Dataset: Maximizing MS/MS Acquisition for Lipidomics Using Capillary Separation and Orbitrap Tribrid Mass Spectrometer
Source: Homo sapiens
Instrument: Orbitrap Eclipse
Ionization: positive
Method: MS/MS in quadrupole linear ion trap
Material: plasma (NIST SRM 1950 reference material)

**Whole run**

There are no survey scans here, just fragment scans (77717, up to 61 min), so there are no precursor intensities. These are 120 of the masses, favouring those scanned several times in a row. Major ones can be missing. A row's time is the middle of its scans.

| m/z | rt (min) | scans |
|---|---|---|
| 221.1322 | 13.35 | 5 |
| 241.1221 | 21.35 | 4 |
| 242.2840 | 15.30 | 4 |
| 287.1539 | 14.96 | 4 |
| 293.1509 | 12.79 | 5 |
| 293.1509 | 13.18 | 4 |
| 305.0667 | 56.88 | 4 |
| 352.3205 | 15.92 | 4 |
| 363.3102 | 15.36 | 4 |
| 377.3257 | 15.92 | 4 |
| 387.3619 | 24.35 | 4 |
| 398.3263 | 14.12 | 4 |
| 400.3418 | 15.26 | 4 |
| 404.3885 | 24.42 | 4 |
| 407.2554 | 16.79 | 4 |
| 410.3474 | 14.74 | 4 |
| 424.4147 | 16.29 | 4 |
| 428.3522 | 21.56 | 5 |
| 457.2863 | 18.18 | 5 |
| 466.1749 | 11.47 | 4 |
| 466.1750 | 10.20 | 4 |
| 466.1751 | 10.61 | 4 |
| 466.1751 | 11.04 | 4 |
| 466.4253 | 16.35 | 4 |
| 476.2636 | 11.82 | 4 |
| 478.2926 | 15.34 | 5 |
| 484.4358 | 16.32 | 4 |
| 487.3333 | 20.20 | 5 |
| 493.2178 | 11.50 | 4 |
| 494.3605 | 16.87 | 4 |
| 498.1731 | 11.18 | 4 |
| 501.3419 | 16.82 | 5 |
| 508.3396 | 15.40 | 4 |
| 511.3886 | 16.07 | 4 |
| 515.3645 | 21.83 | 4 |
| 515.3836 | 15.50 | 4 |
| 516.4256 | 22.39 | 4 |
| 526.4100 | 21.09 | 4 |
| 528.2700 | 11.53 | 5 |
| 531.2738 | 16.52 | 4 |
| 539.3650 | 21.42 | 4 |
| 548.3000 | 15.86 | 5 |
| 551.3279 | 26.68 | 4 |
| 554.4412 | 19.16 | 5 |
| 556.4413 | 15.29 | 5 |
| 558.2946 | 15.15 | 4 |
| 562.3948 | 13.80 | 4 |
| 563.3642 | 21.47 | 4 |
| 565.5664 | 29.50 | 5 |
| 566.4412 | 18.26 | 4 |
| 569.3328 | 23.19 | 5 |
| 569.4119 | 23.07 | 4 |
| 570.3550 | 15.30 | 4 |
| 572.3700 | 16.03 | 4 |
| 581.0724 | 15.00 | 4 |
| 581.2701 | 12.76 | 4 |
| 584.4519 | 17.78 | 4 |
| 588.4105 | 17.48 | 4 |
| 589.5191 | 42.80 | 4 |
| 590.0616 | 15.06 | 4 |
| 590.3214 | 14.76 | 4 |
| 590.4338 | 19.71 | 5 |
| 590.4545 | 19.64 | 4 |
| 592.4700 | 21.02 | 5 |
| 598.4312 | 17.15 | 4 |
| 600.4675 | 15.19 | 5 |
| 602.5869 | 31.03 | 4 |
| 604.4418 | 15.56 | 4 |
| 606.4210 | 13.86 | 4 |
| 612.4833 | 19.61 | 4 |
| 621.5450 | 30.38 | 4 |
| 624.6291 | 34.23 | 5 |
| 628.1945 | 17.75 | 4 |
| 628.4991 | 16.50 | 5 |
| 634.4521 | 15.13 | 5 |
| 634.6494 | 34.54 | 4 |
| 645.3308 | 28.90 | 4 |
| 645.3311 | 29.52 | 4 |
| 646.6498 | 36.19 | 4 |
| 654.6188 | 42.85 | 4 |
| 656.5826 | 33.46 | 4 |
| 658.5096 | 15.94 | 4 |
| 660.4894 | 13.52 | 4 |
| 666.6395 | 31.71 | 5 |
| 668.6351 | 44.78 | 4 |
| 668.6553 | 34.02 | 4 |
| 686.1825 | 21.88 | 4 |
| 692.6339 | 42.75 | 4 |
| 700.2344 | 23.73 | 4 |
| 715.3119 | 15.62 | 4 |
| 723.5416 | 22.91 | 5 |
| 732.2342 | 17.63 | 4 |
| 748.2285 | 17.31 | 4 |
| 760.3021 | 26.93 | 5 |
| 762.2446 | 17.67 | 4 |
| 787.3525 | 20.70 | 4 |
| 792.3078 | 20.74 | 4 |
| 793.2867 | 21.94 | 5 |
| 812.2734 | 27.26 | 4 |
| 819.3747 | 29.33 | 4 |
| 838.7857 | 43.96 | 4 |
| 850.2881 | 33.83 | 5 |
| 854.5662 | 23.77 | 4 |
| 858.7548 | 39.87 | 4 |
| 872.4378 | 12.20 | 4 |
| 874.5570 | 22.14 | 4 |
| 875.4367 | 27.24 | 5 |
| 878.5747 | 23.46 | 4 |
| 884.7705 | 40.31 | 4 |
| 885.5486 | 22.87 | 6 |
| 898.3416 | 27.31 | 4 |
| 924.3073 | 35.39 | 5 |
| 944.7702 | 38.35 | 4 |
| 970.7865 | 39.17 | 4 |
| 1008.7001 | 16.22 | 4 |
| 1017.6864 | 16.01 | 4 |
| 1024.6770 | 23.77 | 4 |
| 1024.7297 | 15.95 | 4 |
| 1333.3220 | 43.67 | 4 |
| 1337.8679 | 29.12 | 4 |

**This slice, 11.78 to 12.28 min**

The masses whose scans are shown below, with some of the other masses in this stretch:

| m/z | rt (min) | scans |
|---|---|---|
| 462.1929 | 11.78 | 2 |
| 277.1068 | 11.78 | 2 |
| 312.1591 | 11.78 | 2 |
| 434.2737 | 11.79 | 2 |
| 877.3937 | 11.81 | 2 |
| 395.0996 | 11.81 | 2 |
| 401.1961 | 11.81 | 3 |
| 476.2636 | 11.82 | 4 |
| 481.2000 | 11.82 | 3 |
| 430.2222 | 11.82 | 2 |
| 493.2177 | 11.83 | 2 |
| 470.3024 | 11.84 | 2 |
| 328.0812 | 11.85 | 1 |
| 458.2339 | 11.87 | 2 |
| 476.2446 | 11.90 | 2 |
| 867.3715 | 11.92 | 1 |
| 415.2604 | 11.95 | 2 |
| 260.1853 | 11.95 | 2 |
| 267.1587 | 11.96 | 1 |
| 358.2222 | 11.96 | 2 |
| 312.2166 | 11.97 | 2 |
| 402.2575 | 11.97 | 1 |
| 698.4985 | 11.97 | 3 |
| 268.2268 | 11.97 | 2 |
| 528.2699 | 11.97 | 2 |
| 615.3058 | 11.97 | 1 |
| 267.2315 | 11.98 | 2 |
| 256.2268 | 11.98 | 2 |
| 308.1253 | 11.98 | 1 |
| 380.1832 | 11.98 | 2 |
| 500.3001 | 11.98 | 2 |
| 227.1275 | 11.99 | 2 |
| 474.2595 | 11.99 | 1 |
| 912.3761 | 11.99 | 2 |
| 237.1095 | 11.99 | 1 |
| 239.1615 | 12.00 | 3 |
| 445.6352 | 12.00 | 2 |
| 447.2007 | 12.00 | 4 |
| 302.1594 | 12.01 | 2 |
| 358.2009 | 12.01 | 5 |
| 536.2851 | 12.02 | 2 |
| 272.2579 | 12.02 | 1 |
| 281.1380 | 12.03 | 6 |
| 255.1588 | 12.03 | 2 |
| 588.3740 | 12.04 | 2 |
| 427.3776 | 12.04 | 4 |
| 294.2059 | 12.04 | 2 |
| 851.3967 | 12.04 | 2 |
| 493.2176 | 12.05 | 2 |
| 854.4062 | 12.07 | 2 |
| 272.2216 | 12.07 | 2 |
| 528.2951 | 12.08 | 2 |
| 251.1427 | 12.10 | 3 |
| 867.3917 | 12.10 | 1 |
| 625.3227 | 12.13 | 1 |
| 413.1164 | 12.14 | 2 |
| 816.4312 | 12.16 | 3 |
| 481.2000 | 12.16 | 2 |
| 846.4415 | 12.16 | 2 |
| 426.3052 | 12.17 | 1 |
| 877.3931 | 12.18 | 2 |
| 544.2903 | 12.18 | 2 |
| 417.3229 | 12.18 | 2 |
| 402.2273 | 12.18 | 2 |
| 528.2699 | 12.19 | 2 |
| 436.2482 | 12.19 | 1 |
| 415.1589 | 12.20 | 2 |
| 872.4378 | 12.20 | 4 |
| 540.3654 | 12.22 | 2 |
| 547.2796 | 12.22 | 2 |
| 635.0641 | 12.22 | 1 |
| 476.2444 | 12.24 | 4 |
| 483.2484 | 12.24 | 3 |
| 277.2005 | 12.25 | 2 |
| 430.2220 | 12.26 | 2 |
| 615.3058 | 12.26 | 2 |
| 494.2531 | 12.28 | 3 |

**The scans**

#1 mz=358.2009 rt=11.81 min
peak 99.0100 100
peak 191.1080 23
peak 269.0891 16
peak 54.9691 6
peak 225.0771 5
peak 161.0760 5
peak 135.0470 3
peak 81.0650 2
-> Ion formula probably C21H28NO4+. This scan alone may not settle the call. Some main peaks are unassigned, so the spectrum may be mixed.

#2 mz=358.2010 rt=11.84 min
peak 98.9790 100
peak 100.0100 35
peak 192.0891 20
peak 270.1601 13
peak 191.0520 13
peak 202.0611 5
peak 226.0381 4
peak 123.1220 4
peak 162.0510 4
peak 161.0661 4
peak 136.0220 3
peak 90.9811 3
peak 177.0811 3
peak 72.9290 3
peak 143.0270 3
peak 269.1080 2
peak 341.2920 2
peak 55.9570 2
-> Ion formula probably C21H28NO4+. Some main peaks are unassigned, so the spectrum may be mixed.

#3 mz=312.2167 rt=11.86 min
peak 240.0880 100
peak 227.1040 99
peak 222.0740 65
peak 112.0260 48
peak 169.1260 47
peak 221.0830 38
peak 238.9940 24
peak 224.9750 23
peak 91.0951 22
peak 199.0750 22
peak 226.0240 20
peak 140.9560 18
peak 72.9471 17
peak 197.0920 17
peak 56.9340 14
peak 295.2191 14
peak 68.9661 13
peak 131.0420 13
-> Ion formula probably C17H30NO4+. Another ion of the same compound would help confirm this. Some main peaks are unassigned, so the spectrum may be mixed.

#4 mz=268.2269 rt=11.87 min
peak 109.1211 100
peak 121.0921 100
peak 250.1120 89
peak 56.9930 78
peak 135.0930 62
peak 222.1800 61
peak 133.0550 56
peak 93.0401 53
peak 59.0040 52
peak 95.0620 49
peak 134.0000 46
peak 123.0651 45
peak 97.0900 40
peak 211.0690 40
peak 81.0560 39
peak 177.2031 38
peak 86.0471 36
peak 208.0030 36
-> Ion formula probably C16H30NO2+. Some main peaks are unassigned, so the spectrum may be mixed.

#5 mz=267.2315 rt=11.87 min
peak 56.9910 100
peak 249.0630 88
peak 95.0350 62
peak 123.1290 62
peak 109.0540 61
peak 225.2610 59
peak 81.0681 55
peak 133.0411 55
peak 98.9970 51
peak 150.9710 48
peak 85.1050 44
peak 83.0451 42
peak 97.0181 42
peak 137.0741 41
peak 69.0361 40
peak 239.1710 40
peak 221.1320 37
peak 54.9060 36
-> Ion formula probably C17H31O2+. This scan alone may not settle the call. Some main peaks are unassigned, so the spectrum may be mixed.

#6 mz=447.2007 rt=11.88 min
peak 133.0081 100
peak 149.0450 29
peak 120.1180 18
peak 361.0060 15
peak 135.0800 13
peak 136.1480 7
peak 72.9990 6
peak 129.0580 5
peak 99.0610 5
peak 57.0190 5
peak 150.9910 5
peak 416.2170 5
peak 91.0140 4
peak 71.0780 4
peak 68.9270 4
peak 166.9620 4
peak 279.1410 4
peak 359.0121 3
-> Ion formula probably C24H31O8+. This scan alone may not settle the call. Some main peaks are unassigned, so the spectrum may be mixed.

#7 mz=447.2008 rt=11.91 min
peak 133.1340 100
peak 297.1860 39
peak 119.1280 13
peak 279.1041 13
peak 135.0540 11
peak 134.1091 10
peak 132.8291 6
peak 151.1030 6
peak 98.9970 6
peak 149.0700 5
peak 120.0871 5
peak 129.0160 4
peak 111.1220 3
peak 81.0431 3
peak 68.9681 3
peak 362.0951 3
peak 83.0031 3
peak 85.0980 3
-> Ion formula probably C24H31O8+. This scan alone may not settle the call. Some main peaks are unassigned, so the spectrum may be mixed.

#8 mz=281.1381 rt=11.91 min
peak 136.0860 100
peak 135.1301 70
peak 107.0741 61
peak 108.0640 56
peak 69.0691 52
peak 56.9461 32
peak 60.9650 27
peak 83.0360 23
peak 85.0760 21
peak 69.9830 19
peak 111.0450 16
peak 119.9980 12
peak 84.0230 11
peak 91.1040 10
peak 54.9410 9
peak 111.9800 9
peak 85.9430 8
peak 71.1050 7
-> Ion formula C15H21O5+; adduct and structure open. This scan alone may not settle the call. Some main peaks are unassigned, so the spectrum may be mixed.

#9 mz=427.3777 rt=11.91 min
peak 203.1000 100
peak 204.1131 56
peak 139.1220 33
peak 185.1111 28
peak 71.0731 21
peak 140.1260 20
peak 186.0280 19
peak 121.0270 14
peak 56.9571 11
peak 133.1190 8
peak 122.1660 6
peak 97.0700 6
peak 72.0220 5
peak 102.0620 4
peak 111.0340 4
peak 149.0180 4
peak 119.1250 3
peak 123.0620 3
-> Ion formula C26H51O4+; adduct and structure open. This scan alone may not settle the call. Some main peaks are unassigned, so the spectrum may be mixed.

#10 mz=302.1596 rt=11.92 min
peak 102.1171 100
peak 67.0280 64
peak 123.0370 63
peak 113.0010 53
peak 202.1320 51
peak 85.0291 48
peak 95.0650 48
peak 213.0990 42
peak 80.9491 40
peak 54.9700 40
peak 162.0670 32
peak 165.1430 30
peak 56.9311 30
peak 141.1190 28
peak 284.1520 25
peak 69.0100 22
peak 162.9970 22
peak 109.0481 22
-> Ion formula C14H24NO6+; adduct and structure open. This scan alone may not settle the call. Some main peaks are unassigned, so the spectrum may be mixed.

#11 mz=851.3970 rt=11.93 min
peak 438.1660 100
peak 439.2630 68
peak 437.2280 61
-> Ion formula probably C48H60NaO12+. Confidence 0.70.
Peak formulas, by exact mass:
  439.2630 = C31H35O2+
  438.1660 = C25H26O7+•
  437.2280 = C25H34NaO5+

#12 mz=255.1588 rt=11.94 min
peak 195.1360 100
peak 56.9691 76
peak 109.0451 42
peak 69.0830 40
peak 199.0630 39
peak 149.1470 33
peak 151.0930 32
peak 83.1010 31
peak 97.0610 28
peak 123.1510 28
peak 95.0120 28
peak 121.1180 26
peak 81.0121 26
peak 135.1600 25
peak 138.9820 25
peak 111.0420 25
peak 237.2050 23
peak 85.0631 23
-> Precursor loses C2H4O2 to 195.1360.

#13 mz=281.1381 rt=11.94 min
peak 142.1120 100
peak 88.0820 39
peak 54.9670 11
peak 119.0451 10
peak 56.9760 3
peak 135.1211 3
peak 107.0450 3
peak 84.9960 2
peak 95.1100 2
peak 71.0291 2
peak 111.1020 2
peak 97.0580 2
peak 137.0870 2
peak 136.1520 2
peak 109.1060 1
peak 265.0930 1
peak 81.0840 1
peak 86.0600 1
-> Ion formula C15H21O5+; adduct and structure open. This scan alone may not settle the call. Some main peaks are unassigned, so the spectrum may be mixed.

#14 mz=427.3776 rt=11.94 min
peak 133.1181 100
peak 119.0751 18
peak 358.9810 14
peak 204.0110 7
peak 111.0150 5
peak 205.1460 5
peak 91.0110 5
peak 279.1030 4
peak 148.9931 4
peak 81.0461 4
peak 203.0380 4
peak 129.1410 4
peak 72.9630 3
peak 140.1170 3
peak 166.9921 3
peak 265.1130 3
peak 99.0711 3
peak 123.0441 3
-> Ion formula C26H51O4+; adduct and structure open. This scan alone may not settle the call. Some main peaks are unassigned, so the spectrum may be mixed.

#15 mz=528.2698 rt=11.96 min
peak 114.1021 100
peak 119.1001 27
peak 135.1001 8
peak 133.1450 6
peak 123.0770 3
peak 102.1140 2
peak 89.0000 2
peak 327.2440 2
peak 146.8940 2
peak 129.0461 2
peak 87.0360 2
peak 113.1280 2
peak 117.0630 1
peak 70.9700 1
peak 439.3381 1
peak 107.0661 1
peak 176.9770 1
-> Unknown.

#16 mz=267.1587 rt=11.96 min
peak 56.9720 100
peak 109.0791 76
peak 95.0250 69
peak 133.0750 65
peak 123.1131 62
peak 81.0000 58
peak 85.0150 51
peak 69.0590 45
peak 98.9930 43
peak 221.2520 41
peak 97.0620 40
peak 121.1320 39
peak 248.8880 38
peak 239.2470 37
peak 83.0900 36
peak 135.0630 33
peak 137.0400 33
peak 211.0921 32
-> Not annotated.

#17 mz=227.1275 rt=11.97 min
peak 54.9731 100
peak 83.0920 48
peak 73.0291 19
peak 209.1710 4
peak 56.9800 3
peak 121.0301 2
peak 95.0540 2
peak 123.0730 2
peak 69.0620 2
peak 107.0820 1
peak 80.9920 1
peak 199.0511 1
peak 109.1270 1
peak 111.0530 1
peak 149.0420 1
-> Ion formula probably C12H19O4+. This scan alone may not settle the call. Some main peaks are unassigned, so the spectrum may be mixed.

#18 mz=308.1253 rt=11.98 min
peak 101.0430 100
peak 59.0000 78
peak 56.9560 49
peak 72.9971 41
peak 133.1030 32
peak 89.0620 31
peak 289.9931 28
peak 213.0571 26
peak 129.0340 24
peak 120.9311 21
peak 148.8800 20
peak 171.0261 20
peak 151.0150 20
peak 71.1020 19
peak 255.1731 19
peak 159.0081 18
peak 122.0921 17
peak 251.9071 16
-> Ion formula probably C17H19NNaO3+. Another ion of the same compound would help confirm this.

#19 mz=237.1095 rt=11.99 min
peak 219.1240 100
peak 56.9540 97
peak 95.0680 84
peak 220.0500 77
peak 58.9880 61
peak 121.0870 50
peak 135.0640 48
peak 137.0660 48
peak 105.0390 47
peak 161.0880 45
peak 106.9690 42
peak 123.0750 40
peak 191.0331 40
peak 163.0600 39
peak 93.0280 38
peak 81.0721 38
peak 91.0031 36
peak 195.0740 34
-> Unassigned.

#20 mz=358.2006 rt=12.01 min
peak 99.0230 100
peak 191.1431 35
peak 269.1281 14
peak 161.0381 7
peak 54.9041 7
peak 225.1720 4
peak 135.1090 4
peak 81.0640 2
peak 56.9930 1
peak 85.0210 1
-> Ion formula probably C21H28NO4+. This scan alone may not settle the call. Confidence 0.81.
Peak formulas, by exact mass:
  191.1431 = C13H19O+

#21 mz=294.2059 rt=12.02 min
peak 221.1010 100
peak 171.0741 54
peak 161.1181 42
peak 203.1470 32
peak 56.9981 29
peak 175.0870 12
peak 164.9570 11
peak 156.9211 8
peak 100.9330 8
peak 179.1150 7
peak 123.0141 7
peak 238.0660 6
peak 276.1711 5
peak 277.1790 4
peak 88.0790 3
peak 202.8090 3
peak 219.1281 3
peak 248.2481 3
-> Ion formula probably C17H28NO3+. This scan alone may not settle the call. Some main peaks are unassigned, so the spectrum may be mixed.

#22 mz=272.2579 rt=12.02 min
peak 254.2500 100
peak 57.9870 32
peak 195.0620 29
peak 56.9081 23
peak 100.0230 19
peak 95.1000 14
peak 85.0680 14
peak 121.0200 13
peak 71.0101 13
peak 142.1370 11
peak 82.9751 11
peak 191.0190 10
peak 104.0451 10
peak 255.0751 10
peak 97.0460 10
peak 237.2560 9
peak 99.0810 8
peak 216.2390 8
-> Ion formula probably C16H34NO2+. This scan alone may not settle the call.

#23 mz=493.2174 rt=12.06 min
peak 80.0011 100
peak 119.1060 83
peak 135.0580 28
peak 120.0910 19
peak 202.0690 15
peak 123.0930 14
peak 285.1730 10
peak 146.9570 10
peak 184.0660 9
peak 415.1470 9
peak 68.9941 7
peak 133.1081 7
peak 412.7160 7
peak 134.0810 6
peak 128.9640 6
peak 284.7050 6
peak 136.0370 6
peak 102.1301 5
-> Unknown.

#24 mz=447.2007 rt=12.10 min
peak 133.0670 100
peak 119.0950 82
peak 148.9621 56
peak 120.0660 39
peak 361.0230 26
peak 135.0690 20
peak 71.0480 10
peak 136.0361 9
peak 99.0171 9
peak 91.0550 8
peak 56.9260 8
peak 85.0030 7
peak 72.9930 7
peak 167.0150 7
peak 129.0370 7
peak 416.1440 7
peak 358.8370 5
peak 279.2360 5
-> Ion formula probably C24H31O8+. This scan alone may not settle the call. Some main peaks are unassigned, so the spectrum may be mixed.

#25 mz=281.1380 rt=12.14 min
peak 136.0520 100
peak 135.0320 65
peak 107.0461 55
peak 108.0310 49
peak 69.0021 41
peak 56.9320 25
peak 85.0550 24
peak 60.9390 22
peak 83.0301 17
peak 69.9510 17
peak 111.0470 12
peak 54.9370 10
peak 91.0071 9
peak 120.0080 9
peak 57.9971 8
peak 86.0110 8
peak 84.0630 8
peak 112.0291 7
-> Ion formula C15H21O5+; adduct and structure open. This scan alone may not settle the call. Some main peaks are unassigned, so the spectrum may be mixed.

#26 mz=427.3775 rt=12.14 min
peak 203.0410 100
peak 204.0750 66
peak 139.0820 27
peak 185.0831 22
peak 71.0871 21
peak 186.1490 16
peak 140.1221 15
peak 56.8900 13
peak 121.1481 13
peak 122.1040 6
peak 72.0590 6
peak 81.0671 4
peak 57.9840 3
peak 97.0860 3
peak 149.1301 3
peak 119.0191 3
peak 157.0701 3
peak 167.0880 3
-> Ion formula probably C26H51O4+. This scan alone may not settle the call. Some main peaks are unassigned, so the spectrum may be mixed.

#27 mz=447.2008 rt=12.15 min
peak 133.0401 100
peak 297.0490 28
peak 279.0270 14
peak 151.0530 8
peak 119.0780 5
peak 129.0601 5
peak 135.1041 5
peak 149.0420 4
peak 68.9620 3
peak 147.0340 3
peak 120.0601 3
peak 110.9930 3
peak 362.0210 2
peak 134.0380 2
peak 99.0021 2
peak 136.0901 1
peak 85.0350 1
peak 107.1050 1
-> Ion formula probably C24H31O8+. This scan alone may not settle the call. Some main peaks are unassigned, so the spectrum may be mixed.

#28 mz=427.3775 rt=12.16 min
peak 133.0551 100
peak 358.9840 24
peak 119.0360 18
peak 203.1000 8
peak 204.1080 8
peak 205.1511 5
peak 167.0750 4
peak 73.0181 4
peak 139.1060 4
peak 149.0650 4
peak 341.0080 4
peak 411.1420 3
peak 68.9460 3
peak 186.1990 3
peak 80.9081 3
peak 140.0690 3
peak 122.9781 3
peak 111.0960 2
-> Ion formula probably C26H51O4+. This scan alone may not settle the call. Some main peaks are unassigned, so the spectrum may be mixed.

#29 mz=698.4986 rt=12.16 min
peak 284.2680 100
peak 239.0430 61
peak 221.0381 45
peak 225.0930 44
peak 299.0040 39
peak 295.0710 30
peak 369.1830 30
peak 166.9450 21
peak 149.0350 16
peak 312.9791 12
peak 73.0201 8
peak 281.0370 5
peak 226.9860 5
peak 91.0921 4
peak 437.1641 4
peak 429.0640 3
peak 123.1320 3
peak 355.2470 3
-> Likely siloxane background ion. This scan alone may not settle the call. Confidence 0.93.

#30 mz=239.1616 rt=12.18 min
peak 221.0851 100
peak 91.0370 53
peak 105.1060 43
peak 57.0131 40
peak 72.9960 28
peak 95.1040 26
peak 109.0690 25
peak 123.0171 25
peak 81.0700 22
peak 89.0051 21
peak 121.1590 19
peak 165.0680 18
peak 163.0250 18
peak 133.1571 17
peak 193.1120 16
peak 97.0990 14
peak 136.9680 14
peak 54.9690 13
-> No annotation.

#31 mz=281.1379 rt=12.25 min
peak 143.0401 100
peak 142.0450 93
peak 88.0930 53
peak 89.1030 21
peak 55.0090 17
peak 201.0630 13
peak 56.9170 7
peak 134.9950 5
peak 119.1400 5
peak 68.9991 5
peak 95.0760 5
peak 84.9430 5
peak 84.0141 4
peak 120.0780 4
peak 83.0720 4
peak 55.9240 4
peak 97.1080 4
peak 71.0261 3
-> Ion formula probably C15H21O5+. This scan alone may not settle the call. Some main peaks are unassigned, so the spectrum may be mixed.

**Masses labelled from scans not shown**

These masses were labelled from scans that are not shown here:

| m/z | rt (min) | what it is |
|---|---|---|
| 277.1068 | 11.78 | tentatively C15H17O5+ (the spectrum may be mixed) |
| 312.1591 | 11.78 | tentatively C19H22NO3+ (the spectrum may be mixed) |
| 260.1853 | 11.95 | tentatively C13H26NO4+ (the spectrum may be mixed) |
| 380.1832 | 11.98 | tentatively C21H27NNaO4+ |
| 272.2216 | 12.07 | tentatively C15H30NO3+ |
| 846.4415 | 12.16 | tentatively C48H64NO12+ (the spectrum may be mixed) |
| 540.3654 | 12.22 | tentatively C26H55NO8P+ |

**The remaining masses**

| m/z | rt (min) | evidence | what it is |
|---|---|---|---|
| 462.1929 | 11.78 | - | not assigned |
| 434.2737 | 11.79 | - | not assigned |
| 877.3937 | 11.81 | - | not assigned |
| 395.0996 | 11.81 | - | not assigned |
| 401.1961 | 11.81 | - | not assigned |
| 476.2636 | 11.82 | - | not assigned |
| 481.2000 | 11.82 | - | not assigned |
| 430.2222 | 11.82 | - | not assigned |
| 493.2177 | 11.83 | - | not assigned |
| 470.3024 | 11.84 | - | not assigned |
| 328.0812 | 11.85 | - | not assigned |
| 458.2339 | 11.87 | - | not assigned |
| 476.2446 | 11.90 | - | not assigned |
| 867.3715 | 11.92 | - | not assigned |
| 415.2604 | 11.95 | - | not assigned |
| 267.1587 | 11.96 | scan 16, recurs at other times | not assigned (perhaps background, or a peak's tail) |
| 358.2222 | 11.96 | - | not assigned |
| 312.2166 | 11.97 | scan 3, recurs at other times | tentatively C17H30NO4+ (the spectrum may be mixed) (perhaps background, or a peak's tail) |
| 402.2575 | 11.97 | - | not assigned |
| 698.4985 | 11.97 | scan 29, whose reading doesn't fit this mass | not assigned |
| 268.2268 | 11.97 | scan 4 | tentatively C16H30NO2+ (the spectrum may be mixed) |
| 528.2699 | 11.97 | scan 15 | not assigned |
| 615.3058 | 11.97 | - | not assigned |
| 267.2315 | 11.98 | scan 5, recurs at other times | tentatively C17H31O2+ (the spectrum may be mixed) (perhaps background, or a peak's tail) |
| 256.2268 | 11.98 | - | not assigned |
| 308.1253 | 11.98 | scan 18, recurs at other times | tentatively C17H19NNaO3+ (perhaps background, or a peak's tail) |
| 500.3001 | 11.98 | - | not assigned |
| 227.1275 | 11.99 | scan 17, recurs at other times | tentatively C12H19O4+ (the spectrum may be mixed) (perhaps background, or a peak's tail) |
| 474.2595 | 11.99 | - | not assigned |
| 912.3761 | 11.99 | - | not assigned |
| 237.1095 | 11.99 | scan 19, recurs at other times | not assigned (perhaps background, or a peak's tail) |
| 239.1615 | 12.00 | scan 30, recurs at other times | not assigned (perhaps background, or a peak's tail) |
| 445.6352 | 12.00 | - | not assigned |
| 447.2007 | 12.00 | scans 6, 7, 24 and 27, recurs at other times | tentatively C24H31O8+ (the spectrum may be mixed) (perhaps background, or a peak's tail) |
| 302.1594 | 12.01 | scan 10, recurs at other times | probably C14H24NO6+ (the spectrum may be mixed) (perhaps background, or a peak's tail) |
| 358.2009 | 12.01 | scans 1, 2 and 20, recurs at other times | tentatively C21H28NO4+ (the spectrum may be mixed) (perhaps background, or a peak's tail) |
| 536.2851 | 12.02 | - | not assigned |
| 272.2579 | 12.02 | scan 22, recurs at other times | tentatively C16H34NO2+ (perhaps background, or a peak's tail) |
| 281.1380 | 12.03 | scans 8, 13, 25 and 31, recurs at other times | probably C15H21O5+ (the spectrum may be mixed) (perhaps background, or a peak's tail) |
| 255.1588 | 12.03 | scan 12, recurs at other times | not assigned (perhaps background, or a peak's tail) |
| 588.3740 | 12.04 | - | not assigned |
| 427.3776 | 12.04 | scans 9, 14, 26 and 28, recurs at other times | probably C26H51O4+ (the spectrum may be mixed) (perhaps background, or a peak's tail) |
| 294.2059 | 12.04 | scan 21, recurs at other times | tentatively C17H28NO3+ (the spectrum may be mixed) (perhaps background, or a peak's tail) |
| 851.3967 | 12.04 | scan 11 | tentatively C48H60NaO12+ |
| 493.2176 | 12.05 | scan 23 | not assigned |
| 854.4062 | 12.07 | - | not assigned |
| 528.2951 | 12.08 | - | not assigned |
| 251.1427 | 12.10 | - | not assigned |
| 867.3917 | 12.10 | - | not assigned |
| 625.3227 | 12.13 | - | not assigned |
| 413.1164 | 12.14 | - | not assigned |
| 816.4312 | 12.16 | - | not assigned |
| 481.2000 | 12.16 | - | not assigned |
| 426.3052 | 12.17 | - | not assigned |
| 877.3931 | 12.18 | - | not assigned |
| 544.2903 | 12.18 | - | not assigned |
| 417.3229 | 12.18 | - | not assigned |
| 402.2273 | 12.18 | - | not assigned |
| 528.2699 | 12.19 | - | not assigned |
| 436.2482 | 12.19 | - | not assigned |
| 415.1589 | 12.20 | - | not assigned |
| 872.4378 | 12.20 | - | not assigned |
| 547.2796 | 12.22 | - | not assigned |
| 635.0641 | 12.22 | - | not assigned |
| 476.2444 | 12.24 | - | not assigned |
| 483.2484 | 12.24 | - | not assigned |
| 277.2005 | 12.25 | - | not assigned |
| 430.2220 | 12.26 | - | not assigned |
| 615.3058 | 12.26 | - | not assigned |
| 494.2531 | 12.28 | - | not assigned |